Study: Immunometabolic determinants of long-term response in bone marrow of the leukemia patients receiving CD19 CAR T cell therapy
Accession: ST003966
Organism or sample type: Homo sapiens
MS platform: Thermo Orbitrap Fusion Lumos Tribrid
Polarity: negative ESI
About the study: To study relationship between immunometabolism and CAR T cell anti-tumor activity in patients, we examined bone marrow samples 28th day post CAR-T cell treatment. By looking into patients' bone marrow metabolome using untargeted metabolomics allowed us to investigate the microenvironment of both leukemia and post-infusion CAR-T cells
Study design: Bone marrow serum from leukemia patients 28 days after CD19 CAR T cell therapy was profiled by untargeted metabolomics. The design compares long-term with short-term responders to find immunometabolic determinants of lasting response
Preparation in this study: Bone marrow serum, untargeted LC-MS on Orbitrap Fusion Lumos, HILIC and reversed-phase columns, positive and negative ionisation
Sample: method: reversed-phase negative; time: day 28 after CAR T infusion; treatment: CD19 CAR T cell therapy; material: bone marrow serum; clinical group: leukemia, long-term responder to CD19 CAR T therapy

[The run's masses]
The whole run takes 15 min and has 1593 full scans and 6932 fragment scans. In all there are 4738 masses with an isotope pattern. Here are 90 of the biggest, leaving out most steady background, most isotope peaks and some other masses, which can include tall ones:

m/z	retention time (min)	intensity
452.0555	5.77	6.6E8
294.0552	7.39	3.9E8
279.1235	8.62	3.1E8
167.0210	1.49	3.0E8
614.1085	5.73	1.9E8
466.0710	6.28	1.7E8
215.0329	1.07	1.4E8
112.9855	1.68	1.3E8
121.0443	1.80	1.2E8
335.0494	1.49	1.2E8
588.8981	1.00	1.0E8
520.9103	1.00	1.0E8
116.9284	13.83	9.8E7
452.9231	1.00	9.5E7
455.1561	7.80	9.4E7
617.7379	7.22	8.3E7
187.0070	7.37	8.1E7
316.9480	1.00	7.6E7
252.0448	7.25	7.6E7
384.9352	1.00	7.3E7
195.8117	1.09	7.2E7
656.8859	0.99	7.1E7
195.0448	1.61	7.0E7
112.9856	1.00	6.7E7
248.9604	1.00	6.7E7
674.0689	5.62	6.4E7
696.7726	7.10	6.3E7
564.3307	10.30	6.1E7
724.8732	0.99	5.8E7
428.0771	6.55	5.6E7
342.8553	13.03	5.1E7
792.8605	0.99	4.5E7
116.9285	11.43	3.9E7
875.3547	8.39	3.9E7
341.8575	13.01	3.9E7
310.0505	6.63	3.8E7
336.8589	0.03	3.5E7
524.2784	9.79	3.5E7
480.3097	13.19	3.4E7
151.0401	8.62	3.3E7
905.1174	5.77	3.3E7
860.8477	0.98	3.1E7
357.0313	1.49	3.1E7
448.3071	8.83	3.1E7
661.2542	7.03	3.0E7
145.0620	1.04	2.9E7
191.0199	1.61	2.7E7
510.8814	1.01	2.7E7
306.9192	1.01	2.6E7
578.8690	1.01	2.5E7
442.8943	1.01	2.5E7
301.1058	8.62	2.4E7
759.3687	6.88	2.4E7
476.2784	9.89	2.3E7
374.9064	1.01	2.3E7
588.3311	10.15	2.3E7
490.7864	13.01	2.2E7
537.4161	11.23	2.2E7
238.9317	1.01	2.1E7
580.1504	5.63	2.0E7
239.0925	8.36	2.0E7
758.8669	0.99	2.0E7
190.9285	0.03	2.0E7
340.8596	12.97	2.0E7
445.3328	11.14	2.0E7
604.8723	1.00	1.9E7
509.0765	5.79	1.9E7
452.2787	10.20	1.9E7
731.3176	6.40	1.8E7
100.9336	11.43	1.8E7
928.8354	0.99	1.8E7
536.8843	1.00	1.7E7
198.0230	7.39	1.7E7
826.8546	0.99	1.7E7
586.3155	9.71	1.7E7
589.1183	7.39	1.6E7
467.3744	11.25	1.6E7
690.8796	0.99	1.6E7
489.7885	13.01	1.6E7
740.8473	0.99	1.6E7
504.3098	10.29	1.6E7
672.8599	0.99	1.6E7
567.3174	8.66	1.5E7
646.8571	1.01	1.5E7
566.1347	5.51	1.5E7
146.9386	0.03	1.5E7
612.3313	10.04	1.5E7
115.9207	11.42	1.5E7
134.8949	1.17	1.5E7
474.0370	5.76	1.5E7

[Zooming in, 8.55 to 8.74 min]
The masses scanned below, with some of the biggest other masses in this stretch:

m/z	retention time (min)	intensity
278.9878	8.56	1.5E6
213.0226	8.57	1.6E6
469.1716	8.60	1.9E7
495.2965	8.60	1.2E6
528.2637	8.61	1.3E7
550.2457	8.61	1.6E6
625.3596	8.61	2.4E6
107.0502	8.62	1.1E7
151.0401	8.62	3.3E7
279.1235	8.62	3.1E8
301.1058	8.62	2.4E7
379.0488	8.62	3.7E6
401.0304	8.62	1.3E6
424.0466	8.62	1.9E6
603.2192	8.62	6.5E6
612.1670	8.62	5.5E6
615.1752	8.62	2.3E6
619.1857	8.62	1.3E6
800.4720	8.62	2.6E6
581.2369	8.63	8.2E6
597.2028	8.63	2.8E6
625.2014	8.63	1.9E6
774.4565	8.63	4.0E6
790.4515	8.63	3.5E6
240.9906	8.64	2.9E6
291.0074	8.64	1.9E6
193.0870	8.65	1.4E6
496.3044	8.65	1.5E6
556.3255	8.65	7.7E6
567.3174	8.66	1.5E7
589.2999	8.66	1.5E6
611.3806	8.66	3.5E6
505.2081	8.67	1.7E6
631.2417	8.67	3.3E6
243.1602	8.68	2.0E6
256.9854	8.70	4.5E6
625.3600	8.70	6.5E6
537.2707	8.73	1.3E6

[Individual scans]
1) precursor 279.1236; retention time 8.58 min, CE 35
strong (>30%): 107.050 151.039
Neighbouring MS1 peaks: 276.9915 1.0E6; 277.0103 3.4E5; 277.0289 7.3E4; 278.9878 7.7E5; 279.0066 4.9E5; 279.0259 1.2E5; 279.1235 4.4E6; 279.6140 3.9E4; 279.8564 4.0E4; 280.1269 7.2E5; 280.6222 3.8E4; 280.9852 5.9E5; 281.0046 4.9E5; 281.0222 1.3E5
C15H19O5-; most likely C15H20O5 as [M-H]-. No structure assigned. Class: Benzene and substituted derivatives.
Possible structures for C15H20O5 [M-H]- (probability): 3-(4-carboxy-4-methylpentoxy)-4-methylbenzoic acid, Cc1ccc(C(=O)O)cc1OCCCC(C)(C)C(=O)O (0.28); not listed (0.72)
Fragment ions: 107.050 C7H7O-; 151.039 C8H7O3-

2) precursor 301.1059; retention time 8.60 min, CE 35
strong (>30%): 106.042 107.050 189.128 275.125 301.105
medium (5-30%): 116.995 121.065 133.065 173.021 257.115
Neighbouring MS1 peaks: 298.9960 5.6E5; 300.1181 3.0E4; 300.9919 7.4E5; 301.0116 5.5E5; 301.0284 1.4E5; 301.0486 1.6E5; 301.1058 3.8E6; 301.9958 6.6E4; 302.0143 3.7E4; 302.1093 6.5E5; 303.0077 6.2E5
Elutes with scan 1, and the two masses fit one molecule, C15H20O5, as [M-H]- there and [M+Na-2H]- here. The ion is then C15H18NaO5-.
Fragment ions: 106.042 C7H6O-•; 107.050 C7H7O-; 121.065 C8H9O-; 133.065 C9H9O-; 173.021 C8H6NaO3-; 189.128 C13H17O-; 257.115 C14H18NaO3- (CO2 lost); 301.105 C15H18NaO5- precursor

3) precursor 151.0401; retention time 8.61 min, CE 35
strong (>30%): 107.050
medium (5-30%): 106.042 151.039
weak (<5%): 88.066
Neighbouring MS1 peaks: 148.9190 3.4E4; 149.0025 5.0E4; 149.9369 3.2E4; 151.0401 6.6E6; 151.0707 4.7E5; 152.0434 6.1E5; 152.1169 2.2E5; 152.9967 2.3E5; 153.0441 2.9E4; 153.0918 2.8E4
Composition C8H7O3-; not identified further. Class: Benzene and substituted derivatives.
Fragment ions: 107.050 C7H7O- (CO2 lost); 151.039 C8H7O3- precursor

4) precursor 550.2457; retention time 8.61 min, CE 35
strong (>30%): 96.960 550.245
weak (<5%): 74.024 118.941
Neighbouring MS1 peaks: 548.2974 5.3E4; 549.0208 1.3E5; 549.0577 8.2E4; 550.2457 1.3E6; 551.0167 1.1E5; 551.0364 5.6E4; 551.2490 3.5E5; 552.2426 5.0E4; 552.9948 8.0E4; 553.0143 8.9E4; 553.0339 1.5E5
C26H41NNaO8S-; most likely C26H43NO8S as [M+Na-2H]-. No structure assigned. Class: Steroids and steroid derivatives. Another ion of the same compound would help confirm this.
Fragment ions: 96.960 HO4S-; 550.245 C26H41NNaO8S- precursor

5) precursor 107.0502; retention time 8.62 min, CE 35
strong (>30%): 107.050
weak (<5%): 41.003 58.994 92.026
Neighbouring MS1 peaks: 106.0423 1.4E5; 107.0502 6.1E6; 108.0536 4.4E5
Elutes with scan 1, whose fragments include this mass, so it may be a piece broken off in the ion source. Without that clue: Composition C7H7O-; not identified further.
Fragment ions: 41.003 C2HO- (C5H6 lost); 92.026 C6H4O-•; 107.050 C7H7O- precursor

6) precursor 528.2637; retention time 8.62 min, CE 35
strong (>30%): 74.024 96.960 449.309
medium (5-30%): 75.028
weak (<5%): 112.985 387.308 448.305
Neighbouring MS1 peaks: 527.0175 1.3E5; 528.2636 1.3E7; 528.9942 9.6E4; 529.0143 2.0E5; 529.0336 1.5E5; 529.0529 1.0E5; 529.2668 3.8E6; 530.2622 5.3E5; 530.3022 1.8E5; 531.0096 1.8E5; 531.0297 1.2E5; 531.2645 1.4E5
Comes out with scan 4, and the two masses fit one molecule, C26H43NO8S, as [M+Na-2H]- there and [M-H]- here. Tentatively CC(CCC(=O)NCC(=O)O)C1CCC2C3C(O)CC4CC(OS(=O)(=O)O)CCC4(C)C3CCC12C or a related isomer (C26H43NO8S, [M-H]-).
Possible structures for C26H43NO8S [M-H]- (probability): CC(CCC(=O)NCC(=O)O)C1CCC2C3C(O)CC4CC(OS(=O)(=O)O)CCC4(C)C3CCC12C (0.19); glycochenodeoxycholic acid 7-sulfate, CC(CCC(=O)NCC(=O)O)C1CCC2C3C(OS(=O)(=O)O)CC4CC(O)CCC4(C)C3CCC12C (0.14); not listed (0.67)
Fragment ions: 74.024 C2H4NO2-; 96.960 HO4S-; 448.305 C26H42NO5- (SO3 lost)

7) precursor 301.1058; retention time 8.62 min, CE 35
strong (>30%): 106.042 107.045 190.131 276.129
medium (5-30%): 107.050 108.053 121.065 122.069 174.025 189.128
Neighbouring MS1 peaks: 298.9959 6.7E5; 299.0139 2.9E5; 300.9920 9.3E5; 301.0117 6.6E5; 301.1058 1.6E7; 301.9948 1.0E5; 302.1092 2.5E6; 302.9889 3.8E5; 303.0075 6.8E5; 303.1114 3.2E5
Elutes with scan 1, and together they fit one molecule, C15H20O5, as [M-H]- there and [M+Na-2H]- here. The ion is then C15H18NaO5-.

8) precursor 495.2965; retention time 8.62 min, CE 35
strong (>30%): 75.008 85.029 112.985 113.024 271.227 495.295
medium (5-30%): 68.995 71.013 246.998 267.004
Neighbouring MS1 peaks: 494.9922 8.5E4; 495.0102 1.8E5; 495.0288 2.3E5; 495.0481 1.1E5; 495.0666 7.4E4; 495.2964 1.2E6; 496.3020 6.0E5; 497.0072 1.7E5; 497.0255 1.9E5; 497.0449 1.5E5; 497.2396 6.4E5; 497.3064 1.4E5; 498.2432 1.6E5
C27H43O8-; most likely C27H44O8 as [M-H]-. No structure assigned.
Possible structures for C27H44O8 [M-H]- (probability): Pregnanediol glucuronide, CC(O)C1CCC2C3CCC4CC(OC5OC(C(=O)O)C(O)C(O)C5O)CCC4(C)C3CCC12C (0.47); CC1CC2CC(OC3OC(C(=O)O)C(O)C(O)C3O)CCC2(C)C2CCC3(C)C(CCC3(C)O)C12 (0.16); not listed (0.37)
Fragment ions: 71.013 C3H3O2-; 75.008 C2H3O3-; 85.029 C4H5O2-; 113.024 C5H5O3-; 271.227 C16H31O3-; 495.295 C27H43O8- precursor

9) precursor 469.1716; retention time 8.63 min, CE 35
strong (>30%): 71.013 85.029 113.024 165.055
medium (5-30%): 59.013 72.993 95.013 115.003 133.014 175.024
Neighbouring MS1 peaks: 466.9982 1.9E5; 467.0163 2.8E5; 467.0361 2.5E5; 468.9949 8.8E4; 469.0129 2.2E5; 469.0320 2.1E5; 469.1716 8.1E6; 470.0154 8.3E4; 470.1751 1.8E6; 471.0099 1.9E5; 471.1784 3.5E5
C22H29O11-; most likely C22H30O11 as [M-H]-. No structure assigned.
Fragment ions: 59.013 C2H3O2-; 71.013 C3H3O2-; 72.993 C2HO3-; 85.029 C4H5O2-; 95.013 C5H3O2-; 113.024 C5H5O3-; 115.003 C4H3O4-; 133.014 C4H5O5-; 165.055 C9H9O3-; 175.024 C6H7O6-

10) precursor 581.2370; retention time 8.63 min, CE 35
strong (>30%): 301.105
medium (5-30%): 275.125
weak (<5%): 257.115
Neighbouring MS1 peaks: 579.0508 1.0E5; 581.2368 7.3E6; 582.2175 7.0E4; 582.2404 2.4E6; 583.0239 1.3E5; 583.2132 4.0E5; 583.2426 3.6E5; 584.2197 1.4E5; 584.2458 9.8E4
Comes out with scan 1, and the two masses fit one molecule, C15H20O5, as [M-H]- there and [2M+Na-2H]- here. Going by this scan only: C25H42O13P- fits the precursor's mass; [M-H]- of C25H43O13P. Structure not assigned.
Fragment ions: 257.115 C9H22O6P-; 275.125 C9H24O7P-; 301.105 C10H22O8P-

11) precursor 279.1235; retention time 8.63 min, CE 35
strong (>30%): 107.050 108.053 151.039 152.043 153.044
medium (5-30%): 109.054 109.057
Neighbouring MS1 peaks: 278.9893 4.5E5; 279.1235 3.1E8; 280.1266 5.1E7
C15H19O5-; most likely C15H20O5 as [M-H]-. No structure assigned. Some main peaks are unassigned, so the spectrum may be mixed.

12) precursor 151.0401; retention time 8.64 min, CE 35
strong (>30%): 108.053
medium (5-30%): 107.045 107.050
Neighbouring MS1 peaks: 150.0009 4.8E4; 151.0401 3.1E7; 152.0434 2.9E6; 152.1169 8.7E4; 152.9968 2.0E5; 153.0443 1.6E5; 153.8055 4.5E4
Elutes with scan 11, which has this ion among its fragments, so it may be a piece formed before the scan. From this scan alone: Composition C8H7O3-; not identified further. Some main peaks are unassigned, so the spectrum may be mixed.

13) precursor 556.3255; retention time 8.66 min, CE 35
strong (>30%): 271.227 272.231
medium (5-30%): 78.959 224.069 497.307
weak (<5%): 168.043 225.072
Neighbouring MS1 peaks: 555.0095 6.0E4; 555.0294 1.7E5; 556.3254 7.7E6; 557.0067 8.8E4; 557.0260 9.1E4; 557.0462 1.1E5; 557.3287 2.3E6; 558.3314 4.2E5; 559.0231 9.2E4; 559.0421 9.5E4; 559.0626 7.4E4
Ion formula probably C25H51NO10P-. Another ion of the same compound would help confirm this. Some main peaks are unassigned, so the spectrum may be mixed.

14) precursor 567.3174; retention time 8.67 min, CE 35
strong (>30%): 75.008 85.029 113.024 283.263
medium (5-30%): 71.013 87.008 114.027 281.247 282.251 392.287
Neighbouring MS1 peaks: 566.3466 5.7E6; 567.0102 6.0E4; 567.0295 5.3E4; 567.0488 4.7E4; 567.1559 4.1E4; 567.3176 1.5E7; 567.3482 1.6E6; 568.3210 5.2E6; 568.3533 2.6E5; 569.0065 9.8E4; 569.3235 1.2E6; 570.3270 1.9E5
C30H47O10-; most likely C30H48O10 as [M-H]-. No structure assigned.
Possible structures for C30H48O10 [M-H]- (probability): chenodeoxycholoyl-24-O-(beta-glucuronate), CC(CCC(=O)OC1OC(C(=O)O)C(O)C(O)C1O)C1CCC2C3C(O)CC4CC(O)CCC4(C)C3CCC12C (0.05); CC(CCC(=O)O)C1CCC2C3C(O)CC4CC(OC5OC(C(=O)O)C(O)C(O)C5O)CCC4(C)C3CCC12C (0.03); hyodeoxycholate 6-O-(beta-glucuronate), CC(CCC(=O)O)C1CCC2C3CC(OC4OC(C(=O)O)C(O)C(O)C4O)C4CC(O)CCC4(C)C3CCC12C (0.03); not listed (0.89)
Fragment ions: 71.013 C3H3O2-; 75.008 C2H3O3-; 85.029 C4H5O2-; 87.008 C3H3O3-; 113.024 C5H5O3-; 281.247 C18H33O2-; 283.263 C18H35O2-

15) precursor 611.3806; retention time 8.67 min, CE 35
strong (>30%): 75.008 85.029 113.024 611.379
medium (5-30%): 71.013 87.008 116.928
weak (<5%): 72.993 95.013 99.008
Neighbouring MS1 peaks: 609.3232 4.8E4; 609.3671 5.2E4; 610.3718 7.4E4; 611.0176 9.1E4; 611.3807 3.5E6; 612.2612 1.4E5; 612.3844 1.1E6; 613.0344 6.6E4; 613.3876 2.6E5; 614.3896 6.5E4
Composition C33H55O10-; not identified further. Class: Steroids and steroid derivatives.
Fragment ions: 71.013 C3H3O2-; 72.993 C2HO3-; 75.008 C2H3O3-; 85.029 C4H5O2-; 87.008 C3H3O3-; 95.013 C5H3O2-; 99.008 C4H3O3-; 113.024 C5H5O3-; 611.379 C33H55O10- precursor

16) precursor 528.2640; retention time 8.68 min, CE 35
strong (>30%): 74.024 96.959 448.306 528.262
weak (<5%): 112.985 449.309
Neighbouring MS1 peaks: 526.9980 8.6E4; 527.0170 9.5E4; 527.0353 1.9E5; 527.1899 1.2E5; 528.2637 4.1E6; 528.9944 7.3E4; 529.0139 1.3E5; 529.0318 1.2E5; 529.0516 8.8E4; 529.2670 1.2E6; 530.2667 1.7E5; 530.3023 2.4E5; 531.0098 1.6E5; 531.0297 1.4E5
Appears at about the same time as scan 4, and together they fit one molecule, C26H43NO8S, as [M+Na-2H]- there and [M-H]- here. Tentatively CC(CCC(=O)NCC(=O)O)C1CCC2C3C(O)CC4CC(OS(=O)(=O)O)CCC4(C)C3CCC12C or a related isomer (C26H43NO8S, [M-H]-). Class: Steroids and steroid derivatives.
Possible structures for C26H43NO8S [M-H]- (probability): CC(CCC(=O)NCC(=O)O)C1CCC2C3C(O)CC4CC(OS(=O)(=O)O)CCC4(C)C3CCC12C (0.25); glycochenodeoxycholic acid 7-sulfate, CC(CCC(=O)NCC(=O)O)C1CCC2C3C(OS(=O)(=O)O)CC4CC(O)CCC4(C)C3CCC12C (0.12); glycodeoxycholic acid 3-sulfate, CC(CCC(=O)NCC(=O)O)C1CCC2C3CCC4CC(OS(=O)(=O)O)CCC4(C)C3CC(O)C12C (0.05); not listed (0.58)
Fragment ions: 74.024 C2H4NO2-; 96.959 HO4S-; 528.262 C26H42NO8S- precursor

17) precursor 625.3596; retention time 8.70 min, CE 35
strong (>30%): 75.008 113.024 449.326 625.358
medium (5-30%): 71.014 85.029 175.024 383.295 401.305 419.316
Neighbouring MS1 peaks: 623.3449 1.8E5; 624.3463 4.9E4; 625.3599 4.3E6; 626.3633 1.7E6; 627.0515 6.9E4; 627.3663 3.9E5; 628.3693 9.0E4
C33H53O11-; most likely C33H54O11 as [M-H]-. No structure assigned.
Fragment ions: 71.014 C3H3O2-; 75.008 C2H3O3-; 85.029 C4H5O2-; 113.024 C5H5O3-; 175.024 C6H7O6-; 383.295 C26H39O2-; 625.358 C33H53O11- precursor

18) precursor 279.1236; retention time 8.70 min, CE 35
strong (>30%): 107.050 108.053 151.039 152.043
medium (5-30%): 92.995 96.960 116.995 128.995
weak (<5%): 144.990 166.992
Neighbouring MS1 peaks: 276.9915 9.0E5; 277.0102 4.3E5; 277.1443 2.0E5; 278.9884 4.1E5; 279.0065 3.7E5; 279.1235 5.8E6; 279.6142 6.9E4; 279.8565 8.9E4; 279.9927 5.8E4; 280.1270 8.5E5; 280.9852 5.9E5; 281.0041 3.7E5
C15H19O5-; most likely C15H20O5 as [M-H]-. No structure assigned. Some main peaks are unassigned, so the spectrum may be mixed.

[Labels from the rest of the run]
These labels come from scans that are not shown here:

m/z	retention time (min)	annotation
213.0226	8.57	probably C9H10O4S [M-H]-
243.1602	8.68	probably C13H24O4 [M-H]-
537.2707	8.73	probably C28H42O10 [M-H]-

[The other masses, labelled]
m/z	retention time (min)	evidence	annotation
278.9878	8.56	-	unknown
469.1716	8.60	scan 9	probably C22H30O11 [M-H]-
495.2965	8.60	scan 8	probably C27H44O8 [M-H]-
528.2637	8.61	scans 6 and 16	tentatively CC(CCC(=O)NCC(=O)O)C1CCC2C3C(O)CC4CC(OS(=O)(=O)O)CCC4(C)C3CCC12C or an isomer, C26H43NO8S [M-H]-
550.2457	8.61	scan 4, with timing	probably [M+Na-2H]- of the molecule that gives 528.2637 (C26H43NO8S)
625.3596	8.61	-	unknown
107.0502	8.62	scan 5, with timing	C7H7O-, probably an in-source fragment of the molecule that gives 279.1235 (C15H20O5)
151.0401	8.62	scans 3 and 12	C8H7O3-
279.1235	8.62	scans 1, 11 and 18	probably C15H20O5 [M-H]-
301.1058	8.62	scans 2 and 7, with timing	probably [M+Na-2H]- of the molecule that gives 279.1235 (C15H20O5)
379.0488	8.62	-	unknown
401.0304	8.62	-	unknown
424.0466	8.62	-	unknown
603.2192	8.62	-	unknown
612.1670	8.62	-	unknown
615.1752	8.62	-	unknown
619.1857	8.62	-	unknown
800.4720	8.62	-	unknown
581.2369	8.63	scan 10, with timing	probably C25H43O13P [M-H]-, though it may just be [2M+Na-2H]- of the molecule that gives 279.1235 (C15H20O5)
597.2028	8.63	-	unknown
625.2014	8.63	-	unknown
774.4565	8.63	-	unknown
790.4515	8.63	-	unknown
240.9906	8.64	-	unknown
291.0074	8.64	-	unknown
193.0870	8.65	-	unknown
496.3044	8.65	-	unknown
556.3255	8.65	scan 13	tentatively C25H51NO10P- (the spectrum may be mixed)
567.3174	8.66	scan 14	probably C30H48O10 [M-H]-
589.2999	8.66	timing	probably [M+Na-2H]- of the molecule that gives 567.3174 (C30H48O10)
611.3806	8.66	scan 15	C33H55O10-
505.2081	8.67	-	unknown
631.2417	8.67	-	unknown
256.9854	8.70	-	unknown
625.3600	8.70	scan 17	probably C33H54O11 [M-H]-

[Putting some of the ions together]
- At 8.61 min, 2 masses probably come from one molecule, tentatively CC(CCC(=O)NCC(=O)O)C1CCC2C3C(O)CC4CC(OS(=O)(=O)O)CCC4(C)C3CCC12C or an isomer (C26H43NO8S): 528.2637 [M-H]- and 550.2457 [M+Na-2H]-.
- At 8.62 min, 3 masses probably come from one molecule, C15H20O5: 279.1235 [M-H]-, 301.1058 [M+Na-2H]- and 107.0502 fragment.
- At 8.66 min, 2 masses probably come from one molecule, C30H48O10: 567.3174 [M-H]- and 589.2999 [M+Na-2H]-.